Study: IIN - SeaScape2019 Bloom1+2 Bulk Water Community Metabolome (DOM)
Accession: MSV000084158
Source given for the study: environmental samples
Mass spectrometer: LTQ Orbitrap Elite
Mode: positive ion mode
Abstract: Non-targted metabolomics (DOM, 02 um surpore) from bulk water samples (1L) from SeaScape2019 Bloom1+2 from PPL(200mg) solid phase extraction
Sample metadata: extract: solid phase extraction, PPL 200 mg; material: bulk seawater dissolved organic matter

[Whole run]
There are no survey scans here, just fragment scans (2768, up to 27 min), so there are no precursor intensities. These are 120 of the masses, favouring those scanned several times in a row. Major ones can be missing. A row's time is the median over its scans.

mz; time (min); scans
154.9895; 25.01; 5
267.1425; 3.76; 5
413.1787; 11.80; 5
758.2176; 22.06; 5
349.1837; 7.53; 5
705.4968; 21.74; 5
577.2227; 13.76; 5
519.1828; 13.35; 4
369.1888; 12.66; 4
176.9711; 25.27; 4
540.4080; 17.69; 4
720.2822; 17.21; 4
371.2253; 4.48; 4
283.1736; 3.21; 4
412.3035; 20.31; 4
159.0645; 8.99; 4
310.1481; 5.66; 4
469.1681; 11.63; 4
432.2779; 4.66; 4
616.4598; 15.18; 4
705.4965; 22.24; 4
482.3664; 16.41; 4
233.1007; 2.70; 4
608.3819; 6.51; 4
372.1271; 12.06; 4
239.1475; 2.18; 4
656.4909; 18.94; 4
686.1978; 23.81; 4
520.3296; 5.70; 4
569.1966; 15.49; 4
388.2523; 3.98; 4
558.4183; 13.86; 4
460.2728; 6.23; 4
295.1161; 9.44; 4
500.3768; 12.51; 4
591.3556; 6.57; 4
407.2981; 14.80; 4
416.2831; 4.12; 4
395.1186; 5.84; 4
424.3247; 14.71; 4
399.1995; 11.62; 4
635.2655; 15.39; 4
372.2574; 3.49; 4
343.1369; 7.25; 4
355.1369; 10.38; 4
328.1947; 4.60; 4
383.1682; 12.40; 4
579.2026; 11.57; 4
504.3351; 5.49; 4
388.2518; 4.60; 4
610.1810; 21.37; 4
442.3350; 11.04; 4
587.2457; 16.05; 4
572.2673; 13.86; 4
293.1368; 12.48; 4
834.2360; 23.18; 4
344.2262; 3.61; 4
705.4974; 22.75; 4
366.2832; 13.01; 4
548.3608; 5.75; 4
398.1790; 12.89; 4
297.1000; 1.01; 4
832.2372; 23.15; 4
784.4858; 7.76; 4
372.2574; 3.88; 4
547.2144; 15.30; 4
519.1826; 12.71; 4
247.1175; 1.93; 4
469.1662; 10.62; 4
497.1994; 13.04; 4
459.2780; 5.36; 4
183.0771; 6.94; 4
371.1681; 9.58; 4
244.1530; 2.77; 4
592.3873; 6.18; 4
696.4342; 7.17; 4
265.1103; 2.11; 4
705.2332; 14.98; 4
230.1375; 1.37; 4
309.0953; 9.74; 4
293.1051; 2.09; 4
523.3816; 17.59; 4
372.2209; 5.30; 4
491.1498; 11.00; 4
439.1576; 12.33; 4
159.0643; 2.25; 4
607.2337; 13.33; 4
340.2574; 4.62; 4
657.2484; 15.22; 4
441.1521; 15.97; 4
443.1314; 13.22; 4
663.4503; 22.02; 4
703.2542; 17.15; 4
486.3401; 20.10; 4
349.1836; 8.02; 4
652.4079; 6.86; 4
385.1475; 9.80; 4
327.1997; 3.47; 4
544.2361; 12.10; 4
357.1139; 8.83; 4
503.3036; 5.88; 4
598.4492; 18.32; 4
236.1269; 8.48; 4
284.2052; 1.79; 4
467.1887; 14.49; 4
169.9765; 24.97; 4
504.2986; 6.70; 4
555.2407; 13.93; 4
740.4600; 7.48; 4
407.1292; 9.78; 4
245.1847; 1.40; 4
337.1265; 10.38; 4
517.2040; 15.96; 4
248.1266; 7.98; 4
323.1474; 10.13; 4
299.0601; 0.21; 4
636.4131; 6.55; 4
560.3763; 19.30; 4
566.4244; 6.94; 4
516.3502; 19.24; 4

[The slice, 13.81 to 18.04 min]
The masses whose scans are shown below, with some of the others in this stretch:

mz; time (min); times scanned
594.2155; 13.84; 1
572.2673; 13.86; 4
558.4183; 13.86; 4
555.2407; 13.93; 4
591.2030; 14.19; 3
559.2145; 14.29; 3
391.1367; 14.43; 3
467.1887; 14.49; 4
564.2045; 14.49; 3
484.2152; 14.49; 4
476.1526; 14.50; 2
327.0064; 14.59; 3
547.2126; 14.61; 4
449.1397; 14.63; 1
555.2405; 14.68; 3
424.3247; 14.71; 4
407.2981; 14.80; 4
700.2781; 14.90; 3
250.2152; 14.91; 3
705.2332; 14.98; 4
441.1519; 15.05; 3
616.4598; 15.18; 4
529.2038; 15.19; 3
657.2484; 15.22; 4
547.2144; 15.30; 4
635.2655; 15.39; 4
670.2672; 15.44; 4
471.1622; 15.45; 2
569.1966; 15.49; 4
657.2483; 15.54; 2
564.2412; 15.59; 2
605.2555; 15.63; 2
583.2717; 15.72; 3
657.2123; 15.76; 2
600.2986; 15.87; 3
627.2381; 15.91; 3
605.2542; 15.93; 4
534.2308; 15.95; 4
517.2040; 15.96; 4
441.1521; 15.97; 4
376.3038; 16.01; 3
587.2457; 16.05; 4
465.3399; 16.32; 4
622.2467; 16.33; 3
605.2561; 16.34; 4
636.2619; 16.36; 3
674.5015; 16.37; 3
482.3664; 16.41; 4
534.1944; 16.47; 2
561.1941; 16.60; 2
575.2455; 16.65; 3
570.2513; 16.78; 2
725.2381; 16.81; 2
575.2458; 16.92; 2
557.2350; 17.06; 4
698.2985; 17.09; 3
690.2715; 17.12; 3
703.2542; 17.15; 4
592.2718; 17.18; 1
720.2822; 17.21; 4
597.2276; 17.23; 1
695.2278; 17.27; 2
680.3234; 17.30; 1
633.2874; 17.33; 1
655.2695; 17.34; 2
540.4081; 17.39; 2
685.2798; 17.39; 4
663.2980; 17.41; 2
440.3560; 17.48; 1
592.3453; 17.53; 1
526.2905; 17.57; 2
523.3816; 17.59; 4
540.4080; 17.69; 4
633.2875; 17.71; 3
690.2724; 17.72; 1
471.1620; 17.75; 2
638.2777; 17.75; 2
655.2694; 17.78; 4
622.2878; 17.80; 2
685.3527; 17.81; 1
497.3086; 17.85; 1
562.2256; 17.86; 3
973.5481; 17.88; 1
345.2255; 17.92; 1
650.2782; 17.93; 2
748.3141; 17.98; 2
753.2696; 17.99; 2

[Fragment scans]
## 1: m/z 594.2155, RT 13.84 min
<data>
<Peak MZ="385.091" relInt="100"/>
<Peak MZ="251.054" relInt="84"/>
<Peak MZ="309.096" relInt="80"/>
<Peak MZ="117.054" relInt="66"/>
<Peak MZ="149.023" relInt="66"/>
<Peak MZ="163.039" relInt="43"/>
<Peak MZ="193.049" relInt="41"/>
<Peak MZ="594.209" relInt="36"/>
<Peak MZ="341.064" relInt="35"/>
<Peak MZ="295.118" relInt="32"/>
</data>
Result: Tentative composition C28H36NO13+. This scan alone may not settle the call. (p = 0.81).
Peaks: 117.054 = C5H9O3+; 149.023 = C8H5O3+; 163.039 = C9H7O3+; 193.049 = C10H9O4+; 251.054 = C12H11O6+; 295.118 = C18H17NO3+•; 309.096 = C15H17O7+; 341.064 = C18H13O7+; 385.091 = C20H17O8+; 594.209 = C28H36NO13+ precursor

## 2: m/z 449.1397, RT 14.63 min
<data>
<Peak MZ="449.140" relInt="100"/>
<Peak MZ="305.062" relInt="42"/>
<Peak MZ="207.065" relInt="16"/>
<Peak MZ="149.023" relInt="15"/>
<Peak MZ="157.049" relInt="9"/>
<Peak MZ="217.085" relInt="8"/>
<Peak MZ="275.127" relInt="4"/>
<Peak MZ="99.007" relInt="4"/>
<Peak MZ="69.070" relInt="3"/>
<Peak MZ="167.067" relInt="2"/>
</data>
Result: Tentative composition C20H26NaO10+. (p = 0.65).
Peaks: 69.070 = C5H9+; 99.007 = C4H3O3+; 149.023 = C8H5O3+; 157.049 = C7H9O4+; 167.067 = C7H12NaO3+; 207.065 = C11H11O4+; 217.085 = C13H13O3+; 275.127 = C16H19O4+; 305.062 = C13H14NaO7+; 449.140 = C20H26NaO10+ precursor

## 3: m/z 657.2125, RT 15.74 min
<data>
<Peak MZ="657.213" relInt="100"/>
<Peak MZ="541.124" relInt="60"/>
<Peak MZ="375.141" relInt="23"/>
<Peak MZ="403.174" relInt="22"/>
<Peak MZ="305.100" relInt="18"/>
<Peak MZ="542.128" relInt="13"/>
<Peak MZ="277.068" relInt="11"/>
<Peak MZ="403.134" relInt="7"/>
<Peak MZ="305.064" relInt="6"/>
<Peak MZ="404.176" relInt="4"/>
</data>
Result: Likely formula C31H38O14 ([M+Na]+, ion C31H38NaO14+). (p = 0.77).
Peaks: 277.068 = C12H14NaO6+; 305.064 = C15H13O7+; 305.100 = C16H17O6+; 375.141 = C18H24NaO7+; 403.134 = C19H24NaO8+; 403.174 = C22H27O7+; 657.213 = C31H38NaO14+ precursor

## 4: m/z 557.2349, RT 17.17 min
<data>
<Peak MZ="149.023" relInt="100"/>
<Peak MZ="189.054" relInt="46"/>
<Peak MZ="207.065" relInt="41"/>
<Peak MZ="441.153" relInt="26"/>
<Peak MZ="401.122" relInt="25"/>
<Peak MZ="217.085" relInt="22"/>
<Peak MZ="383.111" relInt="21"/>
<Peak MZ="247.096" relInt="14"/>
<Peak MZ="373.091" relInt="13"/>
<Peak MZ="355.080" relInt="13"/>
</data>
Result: Tentative composition C30H37O10+. (p = 0.65).
Peaks: 149.023 = C8H5O3+; 189.054 = C11H9O3+; 207.065 = C11H11O4+; 217.085 = C13H13O3+; 247.096 = C14H15O4+; 355.080 = C19H15O7+; 373.091 = C19H17O8+; 383.111 = C21H19O7+; 401.122 = C21H21O8+; 441.153 = C24H25O8+

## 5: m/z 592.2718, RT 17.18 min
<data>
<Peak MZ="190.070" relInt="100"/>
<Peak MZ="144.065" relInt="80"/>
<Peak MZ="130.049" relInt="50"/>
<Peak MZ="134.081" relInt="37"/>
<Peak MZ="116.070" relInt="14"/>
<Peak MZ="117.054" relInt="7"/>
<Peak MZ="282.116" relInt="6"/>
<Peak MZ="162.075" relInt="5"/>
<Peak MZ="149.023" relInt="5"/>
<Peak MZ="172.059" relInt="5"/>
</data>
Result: By mass alone: 144.065 C6H10NO3+, 134.081 C5H12NO3+, 130.049 C5H8NO3+, 117.054 C5H9O3+, 116.070 C5H10NO2+.

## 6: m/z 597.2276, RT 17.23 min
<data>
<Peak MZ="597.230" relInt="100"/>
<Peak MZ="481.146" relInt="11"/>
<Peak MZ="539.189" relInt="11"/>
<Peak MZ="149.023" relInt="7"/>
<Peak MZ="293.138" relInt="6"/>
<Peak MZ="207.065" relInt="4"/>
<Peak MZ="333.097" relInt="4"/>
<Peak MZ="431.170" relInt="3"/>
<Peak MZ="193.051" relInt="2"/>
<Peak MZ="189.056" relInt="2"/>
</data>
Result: By mass alone: 149.023 C8H5O3+. Commonly read as 149.023 (phthalate), though other structures fit.

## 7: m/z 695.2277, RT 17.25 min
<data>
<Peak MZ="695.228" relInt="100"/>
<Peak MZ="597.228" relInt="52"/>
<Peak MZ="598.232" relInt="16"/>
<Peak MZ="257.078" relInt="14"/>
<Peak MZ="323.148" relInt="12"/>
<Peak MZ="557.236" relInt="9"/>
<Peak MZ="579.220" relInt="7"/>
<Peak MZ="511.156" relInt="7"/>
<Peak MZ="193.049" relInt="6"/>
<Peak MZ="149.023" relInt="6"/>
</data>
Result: Likely formula C34H40O14 ([M+Na]+, ion C34H40NaO14+). (p = 0.84).
Peaks: 149.023 = C8H5O3+; 193.049 = C10H9O4+; 257.078 = C13H14NaO4+; 323.148 = C17H23O6+; 511.156 = C25H28NaO10+; 557.236 = C30H37O10+; 597.228 = C30H38NaO11+ loss of C4H2O3; 695.228 = C34H40NaO14+ precursor

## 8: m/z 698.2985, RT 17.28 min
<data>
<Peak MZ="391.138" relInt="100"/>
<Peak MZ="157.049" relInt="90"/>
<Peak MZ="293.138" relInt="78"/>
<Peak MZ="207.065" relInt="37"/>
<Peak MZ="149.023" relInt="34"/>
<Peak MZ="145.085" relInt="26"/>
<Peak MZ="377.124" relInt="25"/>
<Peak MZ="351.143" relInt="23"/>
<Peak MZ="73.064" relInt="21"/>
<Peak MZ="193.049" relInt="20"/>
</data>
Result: Tentative composition C33H48NO15+. (p = 0.82).
Peaks: 73.064 = C4H9O+; 145.085 = C7H13O3+; 149.023 = C8H5O3+; 157.049 = C7H9O4+; 193.049 = C10H9O4+; 207.065 = C11H11O4+; 293.138 = C16H21O5+; 351.143 = C18H23O7+; 377.124 = C22H19NO5+•; 391.138 = C20H23O8+

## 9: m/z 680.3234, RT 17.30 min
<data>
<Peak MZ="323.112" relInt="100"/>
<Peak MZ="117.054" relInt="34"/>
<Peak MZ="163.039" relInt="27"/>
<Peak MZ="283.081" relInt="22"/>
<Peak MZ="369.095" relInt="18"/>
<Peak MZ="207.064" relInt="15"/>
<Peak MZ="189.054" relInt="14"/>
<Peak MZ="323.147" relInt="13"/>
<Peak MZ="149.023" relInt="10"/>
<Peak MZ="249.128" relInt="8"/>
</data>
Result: Likely formula C34H46O13 ([M+NH4]+, ion C34H50NO13+). This ion alone may not settle the call. (p = 0.88).
Peaks: 117.054 = C5H9O3+; 149.023 = C8H5O3+; 163.039 = C9H7O3+; 189.054 = C11H9O3+; 207.064 = C11H11O4+; 283.081 = C13H15O7+; 323.112 = C16H19O7+; 323.147 = C17H23O6+; 369.095 = C20H17O7+

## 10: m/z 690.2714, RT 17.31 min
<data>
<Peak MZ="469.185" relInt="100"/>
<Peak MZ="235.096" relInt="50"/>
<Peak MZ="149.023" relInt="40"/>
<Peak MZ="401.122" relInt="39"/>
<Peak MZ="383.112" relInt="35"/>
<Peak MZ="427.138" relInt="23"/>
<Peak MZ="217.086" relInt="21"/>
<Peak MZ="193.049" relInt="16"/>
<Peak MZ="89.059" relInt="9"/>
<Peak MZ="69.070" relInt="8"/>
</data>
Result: By mass alone: 89.059 C4H9O2+, 69.070 C5H9+.

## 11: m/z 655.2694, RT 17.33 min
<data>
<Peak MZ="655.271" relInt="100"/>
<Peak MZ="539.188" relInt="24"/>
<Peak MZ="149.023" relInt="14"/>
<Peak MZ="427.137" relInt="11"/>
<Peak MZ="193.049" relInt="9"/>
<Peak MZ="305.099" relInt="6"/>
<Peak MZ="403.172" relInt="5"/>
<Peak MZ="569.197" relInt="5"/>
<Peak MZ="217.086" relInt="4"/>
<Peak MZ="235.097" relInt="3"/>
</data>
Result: Tentative composition C33H44NaO12+. (p = 0.65).
Peaks: 149.023 = C8H5O3+; 193.049 = C10H9O4+; 217.086 = C13H13O3+; 235.097 = C13H15O4+; 305.099 = C14H18NaO6+; 403.172 = C20H28NaO7+; 427.137 = C23H23O8+; 539.188 = C27H32NaO10+; 569.197 = C28H34NaO11+ loss of C5H10O; 655.271 = C33H44NaO12+ precursor

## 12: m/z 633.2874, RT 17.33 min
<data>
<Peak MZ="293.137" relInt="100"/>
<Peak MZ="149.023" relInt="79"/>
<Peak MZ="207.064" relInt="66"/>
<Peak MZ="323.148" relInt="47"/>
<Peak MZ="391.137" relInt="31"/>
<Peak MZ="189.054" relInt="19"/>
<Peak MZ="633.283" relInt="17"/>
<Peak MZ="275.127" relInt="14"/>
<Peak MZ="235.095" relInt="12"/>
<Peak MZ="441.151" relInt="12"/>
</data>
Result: Likely formula C33H44O12 ([M+H]+, ion C33H45O12+). (p = 0.85).
Peaks: 149.023 = C8H5O3+; 189.054 = C11H9O3+; 207.064 = C11H11O4+; 235.095 = C13H15O4+; 275.127 = C16H19O4+; 293.137 = C16H21O5+; 323.148 = C17H23O6+; 391.137 = C20H23O8+; 633.283 = C33H45O12+ precursor

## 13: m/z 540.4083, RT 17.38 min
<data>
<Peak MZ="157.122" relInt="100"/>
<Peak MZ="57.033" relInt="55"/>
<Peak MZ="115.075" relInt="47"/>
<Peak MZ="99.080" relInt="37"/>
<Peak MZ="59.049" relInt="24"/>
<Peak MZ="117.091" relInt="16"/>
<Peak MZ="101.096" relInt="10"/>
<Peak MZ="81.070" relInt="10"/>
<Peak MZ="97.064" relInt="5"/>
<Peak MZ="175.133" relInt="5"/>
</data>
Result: Likely formula C27H54O9 ([M+NH4]+, ion C27H58NO9+). (p = 0.90). Likely class: Organooxygen compounds.
Possible structures for C27H54O9 [M+NH4]+ (probability): C=CCOCC(C)OCC(C)OCC(C)OCC(C)OCC(C)OCC(C)OCC(C)OCC(C)O (in silico) 0.19; C=CCOC(C)COC(C)COC(C)COC(C)COC(C)COC(C)COC(C)COC(C)CO (in silico) 0.03; not listed 0.78
Peaks: 57.033 = C3H5O+; 59.049 = C3H7O+; 81.070 = C6H9+; 97.064 = C6H9O+; 99.080 = C6H11O+; 101.096 = C6H13O+; 115.075 = C6H11O2+; 117.091 = C6H13O2+; 157.122 = C9H17O2+; 175.133 = C9H19O3+

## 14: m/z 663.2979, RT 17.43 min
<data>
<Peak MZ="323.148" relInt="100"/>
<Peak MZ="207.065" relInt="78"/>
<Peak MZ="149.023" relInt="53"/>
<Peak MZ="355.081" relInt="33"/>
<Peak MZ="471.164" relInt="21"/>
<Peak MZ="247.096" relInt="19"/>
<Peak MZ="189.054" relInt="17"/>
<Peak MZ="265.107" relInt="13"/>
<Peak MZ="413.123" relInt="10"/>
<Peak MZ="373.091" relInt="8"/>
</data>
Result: Likely formula C34H46O13 ([M+H]+, ion C34H47O13+). (p = 0.83). Likely class: Carboxylic acids and derivatives.
Peaks: 149.023 = C8H5O3+; 189.054 = C11H9O3+; 207.065 = C11H11O4+; 247.096 = C14H15O4+; 265.107 = C14H17O5+; 323.148 = C17H23O6+; 355.081 = C19H15O7+; 373.091 = C19H17O8+; 413.123 = C22H21O8+; 471.164 = C25H27O9+

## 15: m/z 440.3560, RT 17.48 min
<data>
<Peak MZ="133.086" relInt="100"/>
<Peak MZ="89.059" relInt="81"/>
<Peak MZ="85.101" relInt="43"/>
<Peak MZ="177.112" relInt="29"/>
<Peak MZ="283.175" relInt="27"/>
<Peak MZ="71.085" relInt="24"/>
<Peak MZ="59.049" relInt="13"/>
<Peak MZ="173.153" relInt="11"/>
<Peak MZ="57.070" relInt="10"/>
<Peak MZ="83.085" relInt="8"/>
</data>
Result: Tentatively CCCCCCCCCCOCCOCCOCCOCCOCCOCCO or a related isomer (C22H46O7, [M+NH4]+). (p = 0.62). Likely class: Organooxygen compounds.
Peaks: 57.070 = C4H9+; 59.049 = C3H7O+; 71.085 = C5H11+; 83.085 = C6H11+; 85.101 = C6H13+; 89.059 = C4H9O2+; 133.086 = C6H13O3+; 173.153 = C10H21O2+; 177.112 = C8H17O4+; 283.175 = C12H27O7+

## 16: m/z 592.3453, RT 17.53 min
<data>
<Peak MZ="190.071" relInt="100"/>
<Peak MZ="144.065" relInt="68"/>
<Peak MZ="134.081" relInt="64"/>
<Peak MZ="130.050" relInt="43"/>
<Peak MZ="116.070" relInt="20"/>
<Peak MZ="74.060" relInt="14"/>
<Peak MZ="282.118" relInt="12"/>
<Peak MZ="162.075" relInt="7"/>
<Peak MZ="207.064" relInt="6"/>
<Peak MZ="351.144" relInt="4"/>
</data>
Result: Formula candidates: C32H50NO9+, score 0.84. If C32H50NO9+: peaks explained: 282.118 C10H20NO8+, 207.064 C11H11O4+, 190.071 C7H12NO5+, 162.075 C6H12NO4+.

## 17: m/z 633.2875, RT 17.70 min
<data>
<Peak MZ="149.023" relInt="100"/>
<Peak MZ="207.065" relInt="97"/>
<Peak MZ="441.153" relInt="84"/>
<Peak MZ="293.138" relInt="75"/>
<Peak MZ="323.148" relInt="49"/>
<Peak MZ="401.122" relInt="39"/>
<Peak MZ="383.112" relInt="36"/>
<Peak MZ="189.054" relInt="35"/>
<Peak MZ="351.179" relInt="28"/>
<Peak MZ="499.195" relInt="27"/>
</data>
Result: Tentative composition C33H45O12+. (p = 0.58).
Peaks: 149.023 = C8H5O3+; 189.054 = C11H9O3+; 207.065 = C11H11O4+; 293.138 = C16H21O5+; 323.148 = C17H23O6+; 351.179 = C19H27O6+; 383.112 = C21H19O7+; 401.122 = C21H21O8+; 441.153 = C24H25O8+; 499.195 = C27H31O9+

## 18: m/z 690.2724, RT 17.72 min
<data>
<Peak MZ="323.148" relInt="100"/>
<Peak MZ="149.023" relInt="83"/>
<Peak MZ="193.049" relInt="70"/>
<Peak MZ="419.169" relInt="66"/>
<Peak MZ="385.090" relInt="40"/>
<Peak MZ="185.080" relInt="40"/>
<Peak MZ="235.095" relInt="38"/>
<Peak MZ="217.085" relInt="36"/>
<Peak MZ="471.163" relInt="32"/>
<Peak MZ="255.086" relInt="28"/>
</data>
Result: Likely formula C34H40O14 ([M+NH4]+, ion C34H44NO14+). (p = 0.82).
Peaks: 149.023 = C8H5O3+; 185.080 = C9H13O4+; 193.049 = C10H9O4+; 217.085 = C13H13O3+; 235.095 = C13H15O4+; 255.086 = C12H15O6+; 323.148 = C17H23O6+; 385.090 = C20H17O8+; 419.169 = C22H27O8+; 471.163 = C25H27O9+

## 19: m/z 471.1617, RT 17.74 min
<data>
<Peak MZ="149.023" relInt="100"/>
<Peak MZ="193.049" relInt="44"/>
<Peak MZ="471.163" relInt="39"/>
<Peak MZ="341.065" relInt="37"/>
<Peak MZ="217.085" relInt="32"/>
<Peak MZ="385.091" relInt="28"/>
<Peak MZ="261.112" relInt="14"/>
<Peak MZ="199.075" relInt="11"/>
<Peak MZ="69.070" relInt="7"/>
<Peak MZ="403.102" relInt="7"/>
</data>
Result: Tentative composition C25H27O9+. This ion alone may not settle the call. (p = 0.85).
Peaks: 69.070 = C5H9+; 149.023 = C8H5O3+; 193.049 = C10H9O4+; 199.075 = C13H11O2+; 217.085 = C13H13O3+; 261.112 = C15H17O4+; 341.065 = C18H13O7+; 385.091 = C20H17O8+ loss of C5H10O; 403.102 = C20H19O9+ loss of C5H8; 471.163 = C25H27O9+ precursor

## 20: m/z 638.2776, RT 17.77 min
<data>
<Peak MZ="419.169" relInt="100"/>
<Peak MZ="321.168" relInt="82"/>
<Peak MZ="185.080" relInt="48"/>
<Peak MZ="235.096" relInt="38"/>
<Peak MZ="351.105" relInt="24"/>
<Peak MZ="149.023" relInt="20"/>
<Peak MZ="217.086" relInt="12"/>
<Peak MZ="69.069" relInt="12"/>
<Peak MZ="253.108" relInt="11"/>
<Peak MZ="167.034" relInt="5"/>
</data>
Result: Likely formula C31H40O13 ([M+NH4]+, ion C31H44NO13+). (p = 0.85).
Peaks: 69.069 = C5H9+; 149.023 = C8H5O3+; 167.034 = C8H7O4+; 185.080 = C9H13O4+; 217.086 = C13H13O3+; 235.096 = C13H15O4+; 321.168 = C18H25O5+; 351.105 = C17H19O8+; 419.169 = C22H27O8+

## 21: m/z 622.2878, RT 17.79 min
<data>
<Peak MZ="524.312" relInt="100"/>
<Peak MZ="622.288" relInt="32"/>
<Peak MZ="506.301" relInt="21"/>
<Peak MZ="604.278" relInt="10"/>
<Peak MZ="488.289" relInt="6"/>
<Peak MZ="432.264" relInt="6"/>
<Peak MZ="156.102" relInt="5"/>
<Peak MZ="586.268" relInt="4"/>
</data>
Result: Precursor loses H2O to 604.278, H3PO4 to 524.312. By mass alone: 156.102 C8H14NO2+.

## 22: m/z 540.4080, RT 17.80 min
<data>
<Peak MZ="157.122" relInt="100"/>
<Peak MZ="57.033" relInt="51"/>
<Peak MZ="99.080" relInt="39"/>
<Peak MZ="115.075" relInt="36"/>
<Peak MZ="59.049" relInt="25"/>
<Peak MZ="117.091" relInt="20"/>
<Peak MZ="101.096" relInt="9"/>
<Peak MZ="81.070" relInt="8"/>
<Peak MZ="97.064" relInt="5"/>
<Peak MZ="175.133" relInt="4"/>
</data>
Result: Likely formula C27H54O9 ([M+NH4]+, ion C27H58NO9+). (p = 0.89). Likely class: Organooxygen compounds.
Possible structures for C27H54O9 [M+NH4]+ (probability): C=CCOCC(C)OCC(C)OCC(C)OCC(C)OCC(C)OCC(C)OCC(C)OCC(C)O (in silico) 0.19; C=CCOC(C)COC(C)COC(C)COC(C)COC(C)COC(C)COC(C)COC(C)CO (in silico) 0.03; not listed 0.78
Peaks: 57.033 = C3H5O+; 59.049 = C3H7O+; 81.070 = C6H9+; 97.064 = C6H9O+; 99.080 = C6H11O+; 101.096 = C6H13O+; 115.075 = C6H11O2+; 117.091 = C6H13O2+; 157.122 = C9H17O2+; 175.133 = C9H19O3+

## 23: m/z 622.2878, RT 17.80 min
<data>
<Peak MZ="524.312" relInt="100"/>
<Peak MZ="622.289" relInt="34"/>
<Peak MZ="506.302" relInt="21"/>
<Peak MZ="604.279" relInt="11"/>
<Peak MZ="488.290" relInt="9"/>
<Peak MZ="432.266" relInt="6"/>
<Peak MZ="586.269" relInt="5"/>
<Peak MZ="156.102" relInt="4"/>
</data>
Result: Formula candidates: C33H46NNaO7P+, score 0.29. Precursor loses H2O to 604.279, H3PO4 to 524.312.

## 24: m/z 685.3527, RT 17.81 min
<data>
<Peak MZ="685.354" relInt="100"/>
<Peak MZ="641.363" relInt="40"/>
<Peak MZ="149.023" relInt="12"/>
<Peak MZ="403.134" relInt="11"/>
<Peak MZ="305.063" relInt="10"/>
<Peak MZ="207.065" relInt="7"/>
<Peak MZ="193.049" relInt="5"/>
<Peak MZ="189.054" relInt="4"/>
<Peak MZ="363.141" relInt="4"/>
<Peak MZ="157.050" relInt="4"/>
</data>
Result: Likely formula C36H54O11 ([M+Na]+, ion C36H54NaO11+). (p = 0.85).
Peaks: 149.023 = C8H5O3+; 157.050 = C7H9O4+; 189.054 = C11H9O3+; 193.049 = C10H9O4+; 207.065 = C11H11O4+; 305.063 = C13H14NaO7+; 363.141 = C17H24NaO7+; 641.363 = C35H54NaO9+ loss of CO2; 685.354 = C36H54NaO11+ precursor

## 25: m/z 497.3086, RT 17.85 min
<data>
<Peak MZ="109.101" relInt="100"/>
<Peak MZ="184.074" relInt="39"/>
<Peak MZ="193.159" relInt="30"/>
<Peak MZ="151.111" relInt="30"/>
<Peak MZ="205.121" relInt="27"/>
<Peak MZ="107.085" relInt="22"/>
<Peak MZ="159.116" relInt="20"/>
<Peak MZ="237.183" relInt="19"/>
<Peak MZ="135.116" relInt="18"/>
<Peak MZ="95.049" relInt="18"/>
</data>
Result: By mass alone: 159.116 C12H15+, 151.111 C10H15O+, 135.116 C10H15+, 109.101 C8H13+, 107.085 C8H11+, 95.049 C6H7O+.

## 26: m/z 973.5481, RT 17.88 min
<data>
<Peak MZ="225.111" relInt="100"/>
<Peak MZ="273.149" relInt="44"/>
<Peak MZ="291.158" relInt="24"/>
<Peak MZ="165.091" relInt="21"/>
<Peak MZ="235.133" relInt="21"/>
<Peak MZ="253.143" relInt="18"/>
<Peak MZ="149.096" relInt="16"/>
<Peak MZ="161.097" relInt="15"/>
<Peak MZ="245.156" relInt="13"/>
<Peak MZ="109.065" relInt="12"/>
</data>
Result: By mass alone: 149.096 C10H13O+, 109.065 C7H9O+.

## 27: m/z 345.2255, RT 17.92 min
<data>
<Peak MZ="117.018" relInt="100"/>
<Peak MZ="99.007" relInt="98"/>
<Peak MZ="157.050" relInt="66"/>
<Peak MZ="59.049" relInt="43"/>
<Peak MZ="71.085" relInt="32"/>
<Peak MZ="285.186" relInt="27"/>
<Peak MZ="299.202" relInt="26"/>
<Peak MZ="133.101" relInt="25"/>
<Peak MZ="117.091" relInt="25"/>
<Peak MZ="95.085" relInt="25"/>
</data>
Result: Tentative composition C18H33O6+. (p = 0.84).
Possible structures for C18H32O6 [M+H]+ (probability): bis[1-(3-methylbutoxy)ethyl] (E)-but-2-enedioate, CC(C)CCOC(C)OC(=O)C=CC(=O)OC(C)OCCC(C)C 0.05; bis(3-butoxypropyl) (Z)-but-2-enedioate, CCCCOCCCOC(=O)C=CC(=O)OCCCOCCCC 0.04; bis[1-(2-methylbutan-2-yloxy)ethyl] (E)-but-2-enedioate, CCC(C)(C)OC(C)OC(=O)C=CC(=O)OC(C)OC(C)(C)CC 0.03; not listed 0.88
Peaks: 59.049 = C3H7O+; 71.085 = C5H11+; 95.085 = C7H11+; 99.007 = C4H3O3+; 117.018 = C4H5O4+; 117.091 = C6H13O2+; 133.101 = C10H13+; 157.050 = C7H9O4+

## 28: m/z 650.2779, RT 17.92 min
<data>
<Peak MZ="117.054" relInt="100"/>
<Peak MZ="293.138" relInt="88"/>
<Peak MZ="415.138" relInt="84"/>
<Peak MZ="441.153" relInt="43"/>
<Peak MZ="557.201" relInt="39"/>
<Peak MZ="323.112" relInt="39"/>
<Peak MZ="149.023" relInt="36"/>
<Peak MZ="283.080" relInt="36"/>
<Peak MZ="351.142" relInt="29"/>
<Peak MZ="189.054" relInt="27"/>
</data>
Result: Likely formula C32H40O13 ([M+NH4]+, ion C32H44NO13+). (p = 0.81).
Peaks: 117.054 = C5H9O3+; 149.023 = C8H5O3+; 189.054 = C11H9O3+; 283.080 = C13H15O7+; 293.138 = C16H21O5+; 323.112 = C16H19O7+; 351.142 = C18H23O7+; 415.138 = C22H23O8+; 441.153 = C24H25O8+; 557.201 = C29H33O11+

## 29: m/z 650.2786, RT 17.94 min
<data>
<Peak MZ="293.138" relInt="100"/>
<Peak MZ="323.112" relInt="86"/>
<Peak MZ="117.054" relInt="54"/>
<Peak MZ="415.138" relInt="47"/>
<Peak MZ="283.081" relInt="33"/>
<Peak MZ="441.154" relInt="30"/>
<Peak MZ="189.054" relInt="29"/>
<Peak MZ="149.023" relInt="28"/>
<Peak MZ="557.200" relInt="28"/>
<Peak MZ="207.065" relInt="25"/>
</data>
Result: Likely formula C32H40O13 ([M+NH4]+, ion C32H44NO13+). (p = 0.82).
Peaks: 117.054 = C5H9O3+; 149.023 = C8H5O3+; 189.054 = C11H9O3+; 207.065 = C11H11O4+; 283.081 = C13H15O7+; 293.138 = C16H21O5+; 323.112 = C16H19O7+; 415.138 = C22H23O8+; 441.154 = C24H25O8+; 557.200 = C29H33O11+

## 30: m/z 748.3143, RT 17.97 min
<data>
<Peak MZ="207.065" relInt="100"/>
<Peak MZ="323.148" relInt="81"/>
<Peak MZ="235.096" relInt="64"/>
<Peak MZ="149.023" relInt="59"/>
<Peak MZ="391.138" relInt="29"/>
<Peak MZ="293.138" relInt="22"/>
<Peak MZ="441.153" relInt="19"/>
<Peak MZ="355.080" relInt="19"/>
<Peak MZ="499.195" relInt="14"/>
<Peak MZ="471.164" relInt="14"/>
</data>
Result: Likely formula C37H46O15 ([M+NH4]+, ion C37H50NO15+). (p = 0.79).
Peaks: 149.023 = C8H5O3+; 207.065 = C11H11O4+; 235.096 = C13H15O4+; 293.138 = C16H21O5+; 323.148 = C17H23O6+; 355.080 = C19H15O7+; 391.138 = C20H23O8+; 441.153 = C24H25O8+; 471.164 = C25H27O9+; 499.195 = C27H31O9+

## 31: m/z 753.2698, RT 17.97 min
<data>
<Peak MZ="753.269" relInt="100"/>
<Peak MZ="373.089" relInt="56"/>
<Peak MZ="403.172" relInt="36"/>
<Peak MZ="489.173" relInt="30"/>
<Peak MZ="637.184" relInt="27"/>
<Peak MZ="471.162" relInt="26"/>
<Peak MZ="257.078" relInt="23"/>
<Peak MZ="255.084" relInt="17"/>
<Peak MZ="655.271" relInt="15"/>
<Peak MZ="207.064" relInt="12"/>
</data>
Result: Comes out with scan 30, and together they fit one molecule, C37H46O15, as [M+NH4]+ there and [M+Na]+ here. That would make the ion C37H46NaO15+.
Peaks: 207.064 = C11H11O4+; 255.084 = C10H16NaO6+; 257.078 = C13H14NaO4+; 373.089 = C17H18NaO8+; 403.172 = C20H28NaO7+; 753.269 = C37H46NaO15+ precursor

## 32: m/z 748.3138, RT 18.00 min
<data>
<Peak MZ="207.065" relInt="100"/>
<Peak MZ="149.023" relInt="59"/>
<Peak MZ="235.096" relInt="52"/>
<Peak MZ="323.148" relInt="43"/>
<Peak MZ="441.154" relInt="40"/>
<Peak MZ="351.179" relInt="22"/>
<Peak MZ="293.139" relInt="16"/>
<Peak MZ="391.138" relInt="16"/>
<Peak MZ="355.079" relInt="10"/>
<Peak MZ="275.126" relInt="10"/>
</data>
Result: Likely formula C37H46O15 ([M+NH4]+, ion C37H50NO15+). (p = 0.79).
Peaks: 149.023 = C8H5O3+; 207.065 = C11H11O4+; 235.096 = C13H15O4+; 275.126 = C16H19O4+; 323.148 = C17H23O6+; 351.179 = C19H27O6+; 355.079 = C19H15O7+; 391.138 = C20H23O8+; 441.154 = C24H25O8+

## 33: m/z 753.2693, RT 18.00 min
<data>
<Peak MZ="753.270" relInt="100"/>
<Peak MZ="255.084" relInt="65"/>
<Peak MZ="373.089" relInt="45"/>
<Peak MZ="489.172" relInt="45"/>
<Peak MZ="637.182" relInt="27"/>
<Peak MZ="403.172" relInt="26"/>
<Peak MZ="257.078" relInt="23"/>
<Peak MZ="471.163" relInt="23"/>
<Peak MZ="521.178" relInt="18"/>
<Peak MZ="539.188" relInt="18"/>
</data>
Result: Comes out with scan 30, and together they fit one molecule, C37H46O15, as [M+NH4]+ there and [M+Na]+ here. The ion is then C37H46NaO15+.
Peaks: 255.084 = C10H16NaO6+; 257.078 = C13H14NaO4+; 373.089 = C17H18NaO8+; 403.172 = C20H28NaO7+; 489.172 = C23H30NaO10+; 753.270 = C37H46NaO15+ precursor

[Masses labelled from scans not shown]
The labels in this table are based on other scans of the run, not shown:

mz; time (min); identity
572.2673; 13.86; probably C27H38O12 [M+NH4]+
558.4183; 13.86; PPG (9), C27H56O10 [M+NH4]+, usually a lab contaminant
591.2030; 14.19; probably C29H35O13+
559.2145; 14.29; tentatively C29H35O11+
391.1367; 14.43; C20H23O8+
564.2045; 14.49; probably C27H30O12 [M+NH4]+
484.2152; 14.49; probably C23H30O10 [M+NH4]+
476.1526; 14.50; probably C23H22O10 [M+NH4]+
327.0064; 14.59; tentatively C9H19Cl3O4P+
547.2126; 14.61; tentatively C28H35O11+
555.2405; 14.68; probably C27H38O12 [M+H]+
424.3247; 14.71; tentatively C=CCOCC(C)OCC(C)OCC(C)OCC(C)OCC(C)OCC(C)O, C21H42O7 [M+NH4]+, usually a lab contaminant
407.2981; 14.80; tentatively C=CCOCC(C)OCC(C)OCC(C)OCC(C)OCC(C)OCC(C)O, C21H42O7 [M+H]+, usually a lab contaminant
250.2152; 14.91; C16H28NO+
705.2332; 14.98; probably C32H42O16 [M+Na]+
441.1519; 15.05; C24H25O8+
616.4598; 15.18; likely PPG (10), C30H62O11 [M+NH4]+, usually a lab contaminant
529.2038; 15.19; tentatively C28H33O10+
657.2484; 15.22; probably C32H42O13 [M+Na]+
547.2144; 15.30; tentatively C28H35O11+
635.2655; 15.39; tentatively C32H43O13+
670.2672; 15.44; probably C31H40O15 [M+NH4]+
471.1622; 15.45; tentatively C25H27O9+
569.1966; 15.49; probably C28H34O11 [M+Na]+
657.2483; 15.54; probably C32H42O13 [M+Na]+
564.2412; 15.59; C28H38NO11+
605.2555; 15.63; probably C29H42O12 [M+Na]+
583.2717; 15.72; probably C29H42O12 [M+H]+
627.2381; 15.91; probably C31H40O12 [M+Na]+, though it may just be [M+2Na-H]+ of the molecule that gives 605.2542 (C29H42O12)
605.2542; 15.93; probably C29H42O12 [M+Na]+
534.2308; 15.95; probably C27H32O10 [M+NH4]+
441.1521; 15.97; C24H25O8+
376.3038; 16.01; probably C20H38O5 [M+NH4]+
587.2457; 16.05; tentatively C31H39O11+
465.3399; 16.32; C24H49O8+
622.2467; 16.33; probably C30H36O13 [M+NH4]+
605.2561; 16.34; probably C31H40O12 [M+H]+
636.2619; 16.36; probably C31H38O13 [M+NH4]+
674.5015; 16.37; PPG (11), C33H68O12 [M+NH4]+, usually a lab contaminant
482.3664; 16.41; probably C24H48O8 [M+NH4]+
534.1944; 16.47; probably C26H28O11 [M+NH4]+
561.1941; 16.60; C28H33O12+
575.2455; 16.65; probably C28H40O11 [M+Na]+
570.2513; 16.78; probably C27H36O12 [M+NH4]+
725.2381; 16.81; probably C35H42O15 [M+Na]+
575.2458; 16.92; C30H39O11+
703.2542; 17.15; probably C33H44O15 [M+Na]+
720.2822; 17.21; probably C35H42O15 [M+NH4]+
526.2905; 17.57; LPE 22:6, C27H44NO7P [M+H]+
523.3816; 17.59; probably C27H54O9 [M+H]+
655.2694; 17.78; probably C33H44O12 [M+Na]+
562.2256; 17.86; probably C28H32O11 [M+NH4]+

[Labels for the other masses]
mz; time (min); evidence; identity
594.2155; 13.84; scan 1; tentatively C28H36NO13+
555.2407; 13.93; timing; probably [M+H]+ of the molecule that gives 572.2673 (C27H38O12)
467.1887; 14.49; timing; probably [M+H]+ of the molecule that gives 484.2152 (C23H30O10)
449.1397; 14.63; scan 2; tentatively C20H26NaO10+
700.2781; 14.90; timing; probably [M+NH4]+ of the molecule that gives 705.2332 (C32H42O16)
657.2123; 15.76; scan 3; probably C31H38O14 [M+Na]+
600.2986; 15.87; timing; probably [M+NH4]+ of the molecule that gives 605.2542 (C29H42O12)
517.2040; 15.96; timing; probably [M+H]+ of the molecule that gives 534.2308 (C27H32O10)
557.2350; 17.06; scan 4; tentatively C30H37O10+
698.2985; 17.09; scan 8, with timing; probably [M+NH4]+ of the molecule that gives 703.2542 (C33H44O15)
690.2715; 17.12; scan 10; unlabelled
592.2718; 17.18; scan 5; unlabelled
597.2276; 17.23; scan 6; unlabelled
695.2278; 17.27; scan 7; probably C34H40O14 [M+Na]+
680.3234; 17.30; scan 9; probably C34H46O13 [M+NH4]+
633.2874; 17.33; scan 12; probably C33H44O12 [M+H]+
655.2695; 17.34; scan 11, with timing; probably [M+Na]+ of the molecule that gives 633.2874 (C33H44O12)
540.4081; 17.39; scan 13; probably C27H54O9 [M+NH4]+
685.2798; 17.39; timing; probably [M+Na]+ of the molecule that gives 663.2980 (C34H46O13)
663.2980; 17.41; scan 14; probably C34H46O13 [M+H]+
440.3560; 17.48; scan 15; tentatively CCCCCCCCCCOCCOCCOCCOCCOCCOCCO or an isomer, C22H46O7 [M+NH4]+, usually a lab contaminant
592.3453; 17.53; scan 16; unlabelled
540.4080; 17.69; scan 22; probably C27H54O9 [M+NH4]+
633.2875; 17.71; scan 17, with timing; probably [M+H]+ of the molecule that gives 655.2694 (C33H44O12)
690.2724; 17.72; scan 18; probably C34H40O14 [M+NH4]+
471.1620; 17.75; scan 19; tentatively C25H27O9+
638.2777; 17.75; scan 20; probably C31H40O13 [M+NH4]+
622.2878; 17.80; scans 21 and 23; unlabelled
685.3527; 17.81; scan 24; probably C36H54O11 [M+Na]+
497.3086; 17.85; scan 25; unlabelled
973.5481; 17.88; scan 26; unlabelled
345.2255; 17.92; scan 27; tentatively C18H33O6+
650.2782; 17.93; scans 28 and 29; probably C32H40O13 [M+NH4]+
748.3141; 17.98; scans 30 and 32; probably C37H46O15 [M+NH4]+
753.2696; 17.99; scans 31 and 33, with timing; probably [M+Na]+ of the molecule that gives 748.3141 (C37H46O15)

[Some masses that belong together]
- At 13.86 min, 2 masses probably come from one molecule, C27H38O12: 572.2673 [M+NH4]+ and 555.2407 [M+H]+.
- At 14.49 min, 2 masses probably come from one molecule, C23H30O10: 484.2152 [M+NH4]+ and 467.1887 [M+H]+.
- At 14.98 min, 2 masses probably come from one molecule, C32H42O16: 705.2332 [M+Na]+ and 700.2781 [M+NH4]+.
- At 15.93 min, 2 masses probably come from one molecule, C29H42O12: 605.2542 [M+Na]+ and 600.2986 [M+NH4]+.
- At 15.95 min, 2 masses probably come from one molecule, C27H32O10: 534.2308 [M+NH4]+ and 517.2040 [M+H]+.
- At 17.15 min, 2 masses probably come from one molecule, C33H44O15: 703.2542 [M+Na]+ and 698.2985 [M+NH4]+.
- At 17.33 min, 2 masses probably come from one molecule, C33H44O12: 633.2874 [M+H]+ and 655.2695 [M+Na]+.
- At 17.41 min, 2 masses probably come from one molecule, C34H46O13: 663.2980 [M+H]+ and 685.2798 [M+Na]+.
- At 17.78 min, 2 masses probably come from one molecule, C33H44O12: 655.2694 [M+Na]+ and 633.2875 [M+H]+.
- At 17.98 min, 2 masses probably come from one molecule, C37H46O15: 748.3141 [M+NH4]+ and 753.2696 [M+Na]+.